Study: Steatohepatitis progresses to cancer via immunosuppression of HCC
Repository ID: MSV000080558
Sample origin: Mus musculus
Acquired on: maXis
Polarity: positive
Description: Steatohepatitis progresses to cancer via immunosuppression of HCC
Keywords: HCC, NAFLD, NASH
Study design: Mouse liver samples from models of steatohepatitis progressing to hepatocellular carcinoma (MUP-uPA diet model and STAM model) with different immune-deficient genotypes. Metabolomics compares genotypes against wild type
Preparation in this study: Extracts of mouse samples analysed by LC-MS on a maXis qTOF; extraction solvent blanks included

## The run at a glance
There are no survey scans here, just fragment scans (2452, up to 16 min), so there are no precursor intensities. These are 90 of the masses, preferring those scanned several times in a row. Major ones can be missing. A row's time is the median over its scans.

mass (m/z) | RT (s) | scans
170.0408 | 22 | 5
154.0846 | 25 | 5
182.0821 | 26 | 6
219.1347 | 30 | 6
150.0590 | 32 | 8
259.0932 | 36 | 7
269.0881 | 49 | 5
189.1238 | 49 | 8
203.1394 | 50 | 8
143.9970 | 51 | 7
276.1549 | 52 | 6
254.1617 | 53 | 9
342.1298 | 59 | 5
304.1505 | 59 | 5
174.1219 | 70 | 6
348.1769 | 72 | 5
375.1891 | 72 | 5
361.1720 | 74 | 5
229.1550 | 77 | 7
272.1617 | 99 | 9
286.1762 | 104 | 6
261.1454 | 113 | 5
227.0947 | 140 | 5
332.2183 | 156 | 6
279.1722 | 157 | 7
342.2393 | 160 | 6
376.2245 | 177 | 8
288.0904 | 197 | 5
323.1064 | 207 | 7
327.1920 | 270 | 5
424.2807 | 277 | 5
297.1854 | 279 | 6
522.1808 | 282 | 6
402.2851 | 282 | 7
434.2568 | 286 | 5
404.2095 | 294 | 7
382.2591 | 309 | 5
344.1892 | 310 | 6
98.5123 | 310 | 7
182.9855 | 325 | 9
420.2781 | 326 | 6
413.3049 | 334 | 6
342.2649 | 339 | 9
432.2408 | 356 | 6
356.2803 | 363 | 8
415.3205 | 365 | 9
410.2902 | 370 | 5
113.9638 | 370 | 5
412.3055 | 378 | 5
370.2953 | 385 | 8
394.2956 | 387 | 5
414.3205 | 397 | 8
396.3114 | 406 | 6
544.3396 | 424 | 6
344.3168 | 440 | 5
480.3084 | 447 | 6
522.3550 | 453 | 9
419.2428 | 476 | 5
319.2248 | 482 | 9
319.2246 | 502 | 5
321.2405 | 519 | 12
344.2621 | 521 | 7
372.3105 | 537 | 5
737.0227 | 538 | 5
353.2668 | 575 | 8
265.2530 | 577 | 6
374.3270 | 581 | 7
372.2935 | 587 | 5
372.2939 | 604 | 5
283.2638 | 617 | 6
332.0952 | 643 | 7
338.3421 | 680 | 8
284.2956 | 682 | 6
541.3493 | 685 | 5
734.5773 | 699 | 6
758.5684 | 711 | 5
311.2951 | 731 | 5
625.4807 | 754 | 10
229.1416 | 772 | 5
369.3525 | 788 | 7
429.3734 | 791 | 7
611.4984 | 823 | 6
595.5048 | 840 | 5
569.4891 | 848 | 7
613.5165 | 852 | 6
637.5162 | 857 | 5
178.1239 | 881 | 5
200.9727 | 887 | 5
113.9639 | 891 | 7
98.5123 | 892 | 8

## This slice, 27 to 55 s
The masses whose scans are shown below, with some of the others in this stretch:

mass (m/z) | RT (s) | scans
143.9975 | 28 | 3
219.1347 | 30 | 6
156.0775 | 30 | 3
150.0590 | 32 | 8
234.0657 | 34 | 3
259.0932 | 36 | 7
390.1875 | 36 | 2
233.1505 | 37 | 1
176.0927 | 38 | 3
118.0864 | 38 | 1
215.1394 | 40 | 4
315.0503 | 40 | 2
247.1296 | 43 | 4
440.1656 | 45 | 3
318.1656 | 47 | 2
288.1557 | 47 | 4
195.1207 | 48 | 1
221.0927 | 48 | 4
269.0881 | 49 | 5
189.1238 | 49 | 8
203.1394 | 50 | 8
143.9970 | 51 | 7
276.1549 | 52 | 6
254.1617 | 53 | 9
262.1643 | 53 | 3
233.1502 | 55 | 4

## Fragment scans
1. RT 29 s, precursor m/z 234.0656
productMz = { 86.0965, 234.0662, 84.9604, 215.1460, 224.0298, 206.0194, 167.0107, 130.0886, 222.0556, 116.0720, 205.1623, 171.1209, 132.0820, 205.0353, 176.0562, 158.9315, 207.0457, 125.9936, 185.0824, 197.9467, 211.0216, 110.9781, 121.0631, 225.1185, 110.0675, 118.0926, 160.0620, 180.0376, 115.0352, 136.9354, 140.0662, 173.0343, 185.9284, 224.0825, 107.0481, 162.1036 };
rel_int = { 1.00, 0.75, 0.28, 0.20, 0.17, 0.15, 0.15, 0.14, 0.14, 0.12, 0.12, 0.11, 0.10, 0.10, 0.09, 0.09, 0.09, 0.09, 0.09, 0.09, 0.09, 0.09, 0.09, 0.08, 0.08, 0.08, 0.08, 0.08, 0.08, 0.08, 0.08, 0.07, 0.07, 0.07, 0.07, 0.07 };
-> By mass alone: 116.0720 C5H10NO2+, 86.0965 C5H12N+. Possible markers: 86.0965 (leucine or isoleucine immonium). Formula candidates: C12H13NO2P+, score 0.09.

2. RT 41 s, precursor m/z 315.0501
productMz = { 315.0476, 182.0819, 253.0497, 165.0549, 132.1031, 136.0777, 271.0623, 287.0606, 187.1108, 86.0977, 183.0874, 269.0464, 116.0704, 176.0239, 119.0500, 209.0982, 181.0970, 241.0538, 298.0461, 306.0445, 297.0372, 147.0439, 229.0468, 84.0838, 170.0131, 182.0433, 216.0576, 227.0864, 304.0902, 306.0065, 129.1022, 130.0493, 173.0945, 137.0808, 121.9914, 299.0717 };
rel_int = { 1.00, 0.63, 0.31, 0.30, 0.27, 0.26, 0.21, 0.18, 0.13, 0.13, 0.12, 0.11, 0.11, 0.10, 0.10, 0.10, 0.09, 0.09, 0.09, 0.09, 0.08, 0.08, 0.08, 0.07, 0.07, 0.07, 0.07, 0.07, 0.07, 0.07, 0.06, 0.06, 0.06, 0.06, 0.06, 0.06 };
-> Mass differences fit CO2 to 271.0623, CH2O2 to 269.0464. By mass alone: 116.0704 C5H10NO2+, 86.0977 C5H12N+. Possible markers: 86.0977 (leucine or isoleucine immonium).

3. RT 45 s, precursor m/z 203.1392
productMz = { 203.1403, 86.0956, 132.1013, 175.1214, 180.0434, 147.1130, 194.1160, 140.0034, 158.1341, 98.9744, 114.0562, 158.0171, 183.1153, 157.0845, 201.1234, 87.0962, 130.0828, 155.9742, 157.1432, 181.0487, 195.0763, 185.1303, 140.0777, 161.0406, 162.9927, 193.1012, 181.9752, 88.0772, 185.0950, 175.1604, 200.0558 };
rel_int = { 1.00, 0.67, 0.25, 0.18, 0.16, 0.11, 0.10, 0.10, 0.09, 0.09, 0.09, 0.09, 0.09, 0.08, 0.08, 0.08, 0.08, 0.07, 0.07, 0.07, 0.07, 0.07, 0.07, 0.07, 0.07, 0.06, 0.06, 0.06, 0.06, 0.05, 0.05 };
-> Ion C9H19N2O3+, likely [M+H]+ of C9H18N2O3; structure open. Confidence 0.88.
Candidates for C9H18N2O3 [M+H]+, with the chance of each: 0.20 H-Beta-Ala-Leu-OH, CC(C)CC(NC(=O)CCN)C(=O)O | 0.05 Ala-Ile, CCC(C)C(NC(=O)C(C)N)C(=O)O | 0.05 2-(ethylcarbamoylamino)-4-methylpentanoic acid, CCNC(=O)NC(CC(C)C)C(=O)O | 0.70 something else
Peaks: 86.0956: C5H12N+ | 88.0772: C4H10NO+ | 114.0562: C5H8NO2+ | 132.1013: C6H14NO2+ | 147.1130: C6H15N2O2+ | 157.0845: C8H13O3+ | 185.1303: C9H17N2O2+ | 203.1403: precursor

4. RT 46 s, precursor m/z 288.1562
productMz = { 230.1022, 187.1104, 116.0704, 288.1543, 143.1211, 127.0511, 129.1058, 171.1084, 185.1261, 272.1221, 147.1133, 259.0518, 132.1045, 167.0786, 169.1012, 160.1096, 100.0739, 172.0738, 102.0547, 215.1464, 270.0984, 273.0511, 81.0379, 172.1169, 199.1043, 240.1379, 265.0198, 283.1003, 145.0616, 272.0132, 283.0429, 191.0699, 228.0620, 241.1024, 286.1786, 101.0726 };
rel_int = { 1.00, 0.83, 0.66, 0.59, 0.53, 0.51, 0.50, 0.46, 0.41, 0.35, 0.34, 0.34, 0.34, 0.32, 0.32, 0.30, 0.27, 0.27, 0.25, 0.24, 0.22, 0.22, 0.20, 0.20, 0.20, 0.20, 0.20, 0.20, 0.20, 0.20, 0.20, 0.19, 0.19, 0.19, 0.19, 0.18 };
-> By mass alone: 116.0704 C5H10NO2+, 102.0547 C4H8NO2+, 101.0726 C4H9N2O+.

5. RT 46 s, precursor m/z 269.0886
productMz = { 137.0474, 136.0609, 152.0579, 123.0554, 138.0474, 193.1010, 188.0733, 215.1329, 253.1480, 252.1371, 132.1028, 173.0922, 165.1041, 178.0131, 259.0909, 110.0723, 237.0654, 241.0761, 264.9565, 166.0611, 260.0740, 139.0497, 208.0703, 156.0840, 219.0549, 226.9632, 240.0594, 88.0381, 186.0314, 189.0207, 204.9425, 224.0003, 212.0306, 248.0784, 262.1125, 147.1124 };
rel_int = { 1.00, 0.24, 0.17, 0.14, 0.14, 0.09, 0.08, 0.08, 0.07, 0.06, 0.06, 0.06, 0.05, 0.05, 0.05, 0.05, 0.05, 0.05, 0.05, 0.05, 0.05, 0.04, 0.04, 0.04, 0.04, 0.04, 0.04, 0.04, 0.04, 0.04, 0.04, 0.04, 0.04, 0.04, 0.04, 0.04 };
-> Ion C10H13N4O5+, likely [M+H]+ of C10H12N4O5; structure open. Confidence 0.89.
Candidates for C10H12N4O5 [M+H]+, with the chance of each: 0.10 Allopurinol riboside, OCC1OC(n2ncc3c(O)ncnc32)C(O)C1O | 0.05 Inosine, O=c1nc[nH]c2c1ncn2C1OC(CO)C(O)C1O | 0.85 something else
Peaks: 110.0723: C5H8N3+ | 123.0554: C6H7N2O+ | 136.0609: C4H10NO4+ | 165.1041: C9H13N2O+ | 166.0611: C7H8N3O2+ | 173.0922: C7H13N2O3+ | 208.0703: C9H10N3O3+

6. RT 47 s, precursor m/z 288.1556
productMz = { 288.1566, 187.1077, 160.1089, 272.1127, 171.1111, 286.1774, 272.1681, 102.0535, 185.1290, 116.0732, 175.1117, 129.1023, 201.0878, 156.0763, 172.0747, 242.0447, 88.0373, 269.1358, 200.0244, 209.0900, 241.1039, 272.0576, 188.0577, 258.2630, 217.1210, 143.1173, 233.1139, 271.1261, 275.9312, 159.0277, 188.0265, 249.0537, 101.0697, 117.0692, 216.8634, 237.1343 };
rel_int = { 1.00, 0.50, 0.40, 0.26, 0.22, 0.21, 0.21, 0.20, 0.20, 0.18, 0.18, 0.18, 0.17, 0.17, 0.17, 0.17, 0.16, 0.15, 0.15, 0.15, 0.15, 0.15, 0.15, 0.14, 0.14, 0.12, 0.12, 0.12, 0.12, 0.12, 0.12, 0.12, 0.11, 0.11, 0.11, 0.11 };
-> By mass alone: 102.0535 C4H8NO2+, 101.0697 C4H9N2O+.

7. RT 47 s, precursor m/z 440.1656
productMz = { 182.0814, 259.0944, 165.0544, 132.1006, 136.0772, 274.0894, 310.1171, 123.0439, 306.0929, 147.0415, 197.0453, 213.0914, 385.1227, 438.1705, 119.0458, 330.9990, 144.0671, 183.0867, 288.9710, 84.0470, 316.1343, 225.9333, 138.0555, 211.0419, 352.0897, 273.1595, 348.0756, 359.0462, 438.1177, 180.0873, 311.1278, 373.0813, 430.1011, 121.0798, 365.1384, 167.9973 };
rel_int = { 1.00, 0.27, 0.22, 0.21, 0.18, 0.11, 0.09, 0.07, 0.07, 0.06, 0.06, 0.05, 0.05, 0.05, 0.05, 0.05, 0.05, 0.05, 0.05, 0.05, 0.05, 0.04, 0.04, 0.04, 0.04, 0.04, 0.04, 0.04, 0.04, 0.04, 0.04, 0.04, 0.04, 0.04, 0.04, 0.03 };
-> [M+H]+ of C19H25N3O9; a weak lead is Glu-Glu-Tyr, NC(CCC(=O)O)C(=O)NC(CCC(=O)O)C(=O)NC(Cc1ccc(O)cc1)C(=O)O or something close to it. This scan alone may not settle the call. Confidence 0.51.
Candidates for C19H25N3O9 [M+H]+, with the chance of each: 0.34 Glu-Glu-Tyr, NC(CCC(=O)O)C(=O)NC(CCC(=O)O)C(=O)NC(Cc1ccc(O)cc1)C(=O)O | 0.03 Glu-Tyr-Glu, NC(CCC(=O)O)C(=O)NC(Cc1ccc(O)cc1)C(=O)NC(CCC(=O)O)C(=O)O | 0.63 something else
Peaks: 119.0458: C3H7N2O3+ | 123.0439: C7H7O2+ | 132.1006: C6H14NO2+ | 136.0772: C8H10NO+ | 138.0555: C7H8NO2+ | 144.0671: C6H10NO3+ | 147.0415: C4H7N2O4+ | 165.0544: C9H9O3+ | 182.0814: C9H12NO3+ | 197.0453: C9H9O5+ | 213.0914: C14H13O2+ | 306.0929: C10H16N3O8+ | 310.1171: C17H16N3O3+ | 385.1227: C16H21N2O9+

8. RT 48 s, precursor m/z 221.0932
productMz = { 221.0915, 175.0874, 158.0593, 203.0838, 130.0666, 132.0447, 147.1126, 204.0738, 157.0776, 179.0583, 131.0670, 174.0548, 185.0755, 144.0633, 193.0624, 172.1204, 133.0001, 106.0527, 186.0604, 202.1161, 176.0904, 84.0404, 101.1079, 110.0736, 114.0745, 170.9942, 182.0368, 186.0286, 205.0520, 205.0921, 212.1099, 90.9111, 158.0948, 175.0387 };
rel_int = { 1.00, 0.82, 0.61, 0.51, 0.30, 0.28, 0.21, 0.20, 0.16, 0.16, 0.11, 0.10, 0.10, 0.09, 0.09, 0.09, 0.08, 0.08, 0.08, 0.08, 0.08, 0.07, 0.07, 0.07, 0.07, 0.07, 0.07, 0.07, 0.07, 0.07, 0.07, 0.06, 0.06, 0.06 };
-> Best ion formula, uncertain: C11H13N2O3+. Confidence 0.59.
Peaks: 130.0666: C9H8N+ | 132.0447: C8H6NO+ | 157.0776: C10H9N2+ | 158.0593: C10H8NO+ | 174.0548: C10H8NO2+ | 175.0387: C10H7O3+ | 175.0874: C10H11N2O+ | 193.0624: C9H9N2O3+ | 203.0838: C11H11N2O2+ | 221.0915: precursor

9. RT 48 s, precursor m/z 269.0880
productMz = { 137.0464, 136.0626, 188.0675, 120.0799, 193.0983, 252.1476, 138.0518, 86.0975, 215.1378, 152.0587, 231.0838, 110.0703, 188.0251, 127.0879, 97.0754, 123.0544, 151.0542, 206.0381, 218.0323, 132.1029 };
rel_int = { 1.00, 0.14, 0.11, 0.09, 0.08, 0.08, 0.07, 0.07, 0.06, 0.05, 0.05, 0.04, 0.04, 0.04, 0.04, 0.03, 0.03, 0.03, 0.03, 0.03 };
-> Best ion formula, uncertain: C10H13N4O5+. Confidence 0.68.
Candidates for C10H12N4O5 [M+H]+, with the chance of each: 0.20 Allopurinol riboside, OCC1OC(n2ncc3c(O)ncnc32)C(O)C1O | 0.05 Inosine, O=c1nc[nH]c2c1ncn2C1OC(CO)C(O)C1O | 0.75 something else
Peaks: 110.0703: C5H8N3+ | 120.0799: C8H10N+ | 137.0464: C5H5N4O+ | 188.0675: C6H10N3O4+

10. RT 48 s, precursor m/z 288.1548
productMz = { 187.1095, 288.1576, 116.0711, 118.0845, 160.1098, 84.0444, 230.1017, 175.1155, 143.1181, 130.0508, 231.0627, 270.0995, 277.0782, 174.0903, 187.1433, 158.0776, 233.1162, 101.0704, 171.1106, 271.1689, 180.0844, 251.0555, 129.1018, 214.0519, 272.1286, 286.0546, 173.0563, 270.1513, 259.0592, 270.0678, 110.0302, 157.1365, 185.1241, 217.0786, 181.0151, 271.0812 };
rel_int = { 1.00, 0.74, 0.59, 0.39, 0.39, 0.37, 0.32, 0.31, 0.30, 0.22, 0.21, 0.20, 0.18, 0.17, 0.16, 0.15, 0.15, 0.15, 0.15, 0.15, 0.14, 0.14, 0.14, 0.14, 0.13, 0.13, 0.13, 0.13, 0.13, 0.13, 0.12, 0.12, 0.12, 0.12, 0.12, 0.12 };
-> By mass alone: 116.0711 C5H10NO2+, 101.0704 C4H9N2O+.

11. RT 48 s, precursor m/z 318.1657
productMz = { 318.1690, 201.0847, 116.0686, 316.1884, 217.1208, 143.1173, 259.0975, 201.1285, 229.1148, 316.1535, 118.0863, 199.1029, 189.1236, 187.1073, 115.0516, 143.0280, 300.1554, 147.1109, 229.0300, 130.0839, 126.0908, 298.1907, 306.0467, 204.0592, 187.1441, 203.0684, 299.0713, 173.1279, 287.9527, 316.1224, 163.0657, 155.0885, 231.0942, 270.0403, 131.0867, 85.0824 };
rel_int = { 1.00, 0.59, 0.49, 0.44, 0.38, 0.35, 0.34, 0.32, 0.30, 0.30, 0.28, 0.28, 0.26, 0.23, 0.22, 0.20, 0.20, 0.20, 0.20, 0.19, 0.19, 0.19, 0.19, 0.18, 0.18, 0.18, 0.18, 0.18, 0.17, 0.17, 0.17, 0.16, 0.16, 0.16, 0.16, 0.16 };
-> Best ion formula, uncertain: C13H24N3O6+. This scan alone may not settle the call.

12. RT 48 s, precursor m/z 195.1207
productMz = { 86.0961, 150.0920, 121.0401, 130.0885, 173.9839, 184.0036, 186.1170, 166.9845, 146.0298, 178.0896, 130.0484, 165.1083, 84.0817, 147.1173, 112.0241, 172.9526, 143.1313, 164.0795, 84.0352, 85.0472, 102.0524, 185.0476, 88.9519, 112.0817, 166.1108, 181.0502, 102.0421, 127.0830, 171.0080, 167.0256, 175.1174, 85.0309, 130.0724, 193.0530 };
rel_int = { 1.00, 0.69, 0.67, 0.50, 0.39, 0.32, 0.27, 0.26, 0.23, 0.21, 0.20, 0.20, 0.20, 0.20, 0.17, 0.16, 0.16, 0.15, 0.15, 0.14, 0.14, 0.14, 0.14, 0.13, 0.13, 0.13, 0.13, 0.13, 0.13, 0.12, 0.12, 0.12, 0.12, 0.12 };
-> Mass differences fit CH5N to 164.0795, CH4S to 147.1173. By mass alone: 147.1173 C11H15+, 86.0961 C5H12N+, 84.0817 C5H10N+. Possible markers: 86.0961 (leucine or isoleucine immonium), 84.0817 (lysine or pipecolate immonium).

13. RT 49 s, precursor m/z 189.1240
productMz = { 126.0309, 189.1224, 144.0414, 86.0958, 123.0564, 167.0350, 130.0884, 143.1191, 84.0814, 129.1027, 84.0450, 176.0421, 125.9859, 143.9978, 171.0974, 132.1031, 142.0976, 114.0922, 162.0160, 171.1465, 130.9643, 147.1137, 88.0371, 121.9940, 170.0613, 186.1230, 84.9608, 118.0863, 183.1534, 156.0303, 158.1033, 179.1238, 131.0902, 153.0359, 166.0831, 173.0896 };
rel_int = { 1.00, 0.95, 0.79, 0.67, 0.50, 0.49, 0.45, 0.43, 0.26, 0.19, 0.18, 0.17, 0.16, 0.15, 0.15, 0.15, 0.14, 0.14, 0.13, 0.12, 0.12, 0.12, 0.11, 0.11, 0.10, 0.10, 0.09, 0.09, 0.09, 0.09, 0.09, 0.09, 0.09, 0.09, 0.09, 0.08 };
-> Ion C8H17N2O3+, likely [M+H]+ of C8H16N2O3; structure open.

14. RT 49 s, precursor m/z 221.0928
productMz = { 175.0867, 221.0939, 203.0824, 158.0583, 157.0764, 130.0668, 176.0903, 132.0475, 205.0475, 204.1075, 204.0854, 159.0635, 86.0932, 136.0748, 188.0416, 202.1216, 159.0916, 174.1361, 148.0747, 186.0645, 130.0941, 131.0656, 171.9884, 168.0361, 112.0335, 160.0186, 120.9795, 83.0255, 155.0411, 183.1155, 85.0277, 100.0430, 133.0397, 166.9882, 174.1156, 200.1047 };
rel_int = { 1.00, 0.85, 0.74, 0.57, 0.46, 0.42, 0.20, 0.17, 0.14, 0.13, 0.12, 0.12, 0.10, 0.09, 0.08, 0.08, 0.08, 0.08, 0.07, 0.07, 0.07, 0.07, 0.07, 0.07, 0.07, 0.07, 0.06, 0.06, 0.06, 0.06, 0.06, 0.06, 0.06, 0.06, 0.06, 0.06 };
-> Ion C11H13N2O3+, likely [M+H]+ of C11H12N2O3; structure open. This scan alone may not settle the call. Confidence 0.91.
Candidates for C11H12N2O3 [M+H]+, with the chance of each: 0.32 Oxindolylalanine, NC(CC1C(=O)Nc2ccccc21)C(=O)O | 0.05 2-amino-3-(3-hydroxyindol-3-yl)propanoic acid, NC(CC1(O)C=Nc2ccccc21)C(=O)O | 0.05 O=CC1CC2(O)c3ccccc3NC2(O)N1 | 0.03 O=C(O)C1CC2c3ccccc3NOC2N1 | 0.55 something else
Peaks: 83.0255: C3H3N2O+ | 85.0277: C4H5O2+ | 130.0668: C9H8N+ | 133.0397: C7H5N2O+ | 136.0748: C8H10NO+ | 148.0747: C9H10NO+ | 157.0764: C10H9N2+ | 159.0916: C10H11N2+ | 175.0867: C10H11N2O+ | 203.0824: C11H11N2O2+ | 221.0939: precursor

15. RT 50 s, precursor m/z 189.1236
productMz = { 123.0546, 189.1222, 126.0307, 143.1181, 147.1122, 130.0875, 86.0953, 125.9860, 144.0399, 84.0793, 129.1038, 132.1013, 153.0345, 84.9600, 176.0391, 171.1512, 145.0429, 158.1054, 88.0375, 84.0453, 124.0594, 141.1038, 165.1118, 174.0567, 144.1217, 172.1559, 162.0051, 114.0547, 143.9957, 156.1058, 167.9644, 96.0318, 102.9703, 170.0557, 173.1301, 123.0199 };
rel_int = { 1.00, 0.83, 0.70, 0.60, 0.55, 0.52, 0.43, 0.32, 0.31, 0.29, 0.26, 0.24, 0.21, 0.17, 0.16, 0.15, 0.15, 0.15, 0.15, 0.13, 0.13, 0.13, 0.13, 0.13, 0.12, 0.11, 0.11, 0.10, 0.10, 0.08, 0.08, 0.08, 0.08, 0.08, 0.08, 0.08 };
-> Ion C8H17N2O3+, likely [M+H]+ of C8H16N2O3; structure open. Confidence 0.89. Class: Carboxylic acids and derivatives.
Peaks: 84.0453: C4H6NO+ | 84.0793: C5H10N+ | 86.0953: C5H12N+ | 114.0547: C5H8NO2+ | 123.0546: C6H7N2O+ | 129.1038: C6H13N2O+ | 130.0875: C6H12NO2+ | 132.1013: C6H14NO2+ | 141.1038: C7H13N2O+ | 143.1181: C7H15N2O+ | 147.1122: C6H15N2O2+ | 189.1222: precursor

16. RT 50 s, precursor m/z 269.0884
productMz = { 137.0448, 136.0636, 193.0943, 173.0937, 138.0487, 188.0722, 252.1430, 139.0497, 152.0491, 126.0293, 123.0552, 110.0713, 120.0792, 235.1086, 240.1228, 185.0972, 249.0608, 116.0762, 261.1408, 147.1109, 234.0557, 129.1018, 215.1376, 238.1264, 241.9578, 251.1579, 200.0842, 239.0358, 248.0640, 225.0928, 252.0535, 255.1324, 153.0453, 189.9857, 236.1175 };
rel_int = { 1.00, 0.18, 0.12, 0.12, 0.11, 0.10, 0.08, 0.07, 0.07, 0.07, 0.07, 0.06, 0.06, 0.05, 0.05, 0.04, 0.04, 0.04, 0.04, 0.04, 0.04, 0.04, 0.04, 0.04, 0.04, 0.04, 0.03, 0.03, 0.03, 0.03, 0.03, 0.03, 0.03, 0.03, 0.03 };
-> Ion C10H13N4O5+, likely [M+H]+ of C10H12N4O5; structure open. Confidence 0.90.
Candidates for C10H12N4O5 [M+H]+, with the chance of each: 0.18 Allopurinol riboside, OCC1OC(n2ncc3c(O)ncnc32)C(O)C1O | 0.08 Inosine, O=c1nc[nH]c2c1ncn2C1OC(CO)C(O)C1O | 0.74 something else
Peaks: 110.0713: C5H8N3+ | 120.0792: C8H10N+ | 123.0552: C6H7N2O+ | 126.0293: C4H4N3O2+ | 173.0937: C7H13N2O3+

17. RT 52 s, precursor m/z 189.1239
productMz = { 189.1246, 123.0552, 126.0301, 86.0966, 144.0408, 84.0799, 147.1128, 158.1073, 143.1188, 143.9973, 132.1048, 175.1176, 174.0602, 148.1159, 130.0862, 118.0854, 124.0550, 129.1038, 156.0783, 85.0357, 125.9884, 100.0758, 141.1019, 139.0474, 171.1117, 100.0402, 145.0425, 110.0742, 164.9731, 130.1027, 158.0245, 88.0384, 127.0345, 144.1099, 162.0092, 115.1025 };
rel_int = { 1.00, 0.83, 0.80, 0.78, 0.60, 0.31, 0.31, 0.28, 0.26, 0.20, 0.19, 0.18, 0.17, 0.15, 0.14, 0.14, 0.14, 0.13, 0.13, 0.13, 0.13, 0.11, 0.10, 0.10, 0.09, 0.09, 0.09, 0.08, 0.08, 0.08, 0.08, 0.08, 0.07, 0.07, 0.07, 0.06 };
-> Ion C8H17N2O3+, likely [M+H]+ of C8H16N2O3; structure open. Confidence 0.89. Class: Carboxylic acids and derivatives.
Peaks: 84.0799: C5H10N+ | 86.0966: C5H12N+ | 88.0384: C3H6NO2+ | 100.0402: C4H6NO2+ | 100.0758: C5H10NO+ | 118.0854: C5H12NO2+ | 123.0552: C6H7N2O+ | 129.1038: C6H13N2O+ | 130.0862: C6H12NO2+ | 141.1019: C7H13N2O+ | 143.1188: C7H15N2O+ | 147.1128: C6H15N2O2+ | 171.1117: C8H15N2O2+ | 189.1246: precursor

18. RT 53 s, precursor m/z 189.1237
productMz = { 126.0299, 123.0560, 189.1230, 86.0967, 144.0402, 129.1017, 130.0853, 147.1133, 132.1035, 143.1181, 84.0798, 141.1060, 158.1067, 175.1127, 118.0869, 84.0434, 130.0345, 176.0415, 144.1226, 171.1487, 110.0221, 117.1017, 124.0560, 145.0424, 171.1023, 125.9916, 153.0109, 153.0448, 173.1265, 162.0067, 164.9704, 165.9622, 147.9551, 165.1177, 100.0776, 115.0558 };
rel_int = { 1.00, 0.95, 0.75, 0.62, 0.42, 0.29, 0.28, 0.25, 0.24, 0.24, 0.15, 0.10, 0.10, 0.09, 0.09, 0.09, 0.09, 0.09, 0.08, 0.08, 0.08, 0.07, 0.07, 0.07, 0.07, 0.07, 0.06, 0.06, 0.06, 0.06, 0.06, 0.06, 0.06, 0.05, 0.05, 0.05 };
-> Ion C8H17N2O3+, likely [M+H]+ of C8H16N2O3; structure open. Confidence 0.90. Class: Carboxylic acids and derivatives.
Peaks: 84.0434: C4H6NO+ | 84.0798: C5H10N+ | 86.0967: C5H12N+ | 117.1017: C5H13N2O+ | 118.0869: C5H12NO2+ | 123.0560: C6H7N2O+ | 129.1017: C6H13N2O+ | 130.0853: C6H12NO2+ | 132.1035: C6H14NO2+ | 143.1181: C7H15N2O+ | 147.1133: C6H15N2O2+ | 189.1230: precursor

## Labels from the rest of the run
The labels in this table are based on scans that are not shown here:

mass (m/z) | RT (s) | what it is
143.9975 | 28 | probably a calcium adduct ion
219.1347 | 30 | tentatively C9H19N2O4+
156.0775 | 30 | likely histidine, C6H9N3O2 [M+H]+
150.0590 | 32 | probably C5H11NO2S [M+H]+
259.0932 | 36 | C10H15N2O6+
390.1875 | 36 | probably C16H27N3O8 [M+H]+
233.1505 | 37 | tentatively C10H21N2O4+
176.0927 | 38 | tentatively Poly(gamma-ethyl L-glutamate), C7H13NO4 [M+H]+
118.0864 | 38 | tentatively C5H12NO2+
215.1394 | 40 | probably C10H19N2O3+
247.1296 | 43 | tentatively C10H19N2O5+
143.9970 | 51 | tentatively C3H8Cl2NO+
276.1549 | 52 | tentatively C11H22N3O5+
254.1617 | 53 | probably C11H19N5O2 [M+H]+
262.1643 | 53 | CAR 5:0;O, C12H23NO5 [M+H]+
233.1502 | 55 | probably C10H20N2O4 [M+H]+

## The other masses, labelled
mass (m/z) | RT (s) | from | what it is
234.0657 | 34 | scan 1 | not assigned
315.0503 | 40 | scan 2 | not assigned
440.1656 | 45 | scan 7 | tentatively Glu-Glu-Tyr or an isomer, C19H25N3O9 [M+H]+
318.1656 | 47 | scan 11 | tentatively C13H24N3O6+
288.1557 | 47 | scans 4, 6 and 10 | not assigned
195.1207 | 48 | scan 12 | not assigned
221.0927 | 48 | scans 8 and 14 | probably C11H12N2O3 [M+H]+
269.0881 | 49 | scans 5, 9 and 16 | probably C10H12N4O5 [M+H]+
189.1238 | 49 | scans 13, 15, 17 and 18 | probably C8H16N2O3 [M+H]+
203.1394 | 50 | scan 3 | probably C9H18N2O3 [M+H]+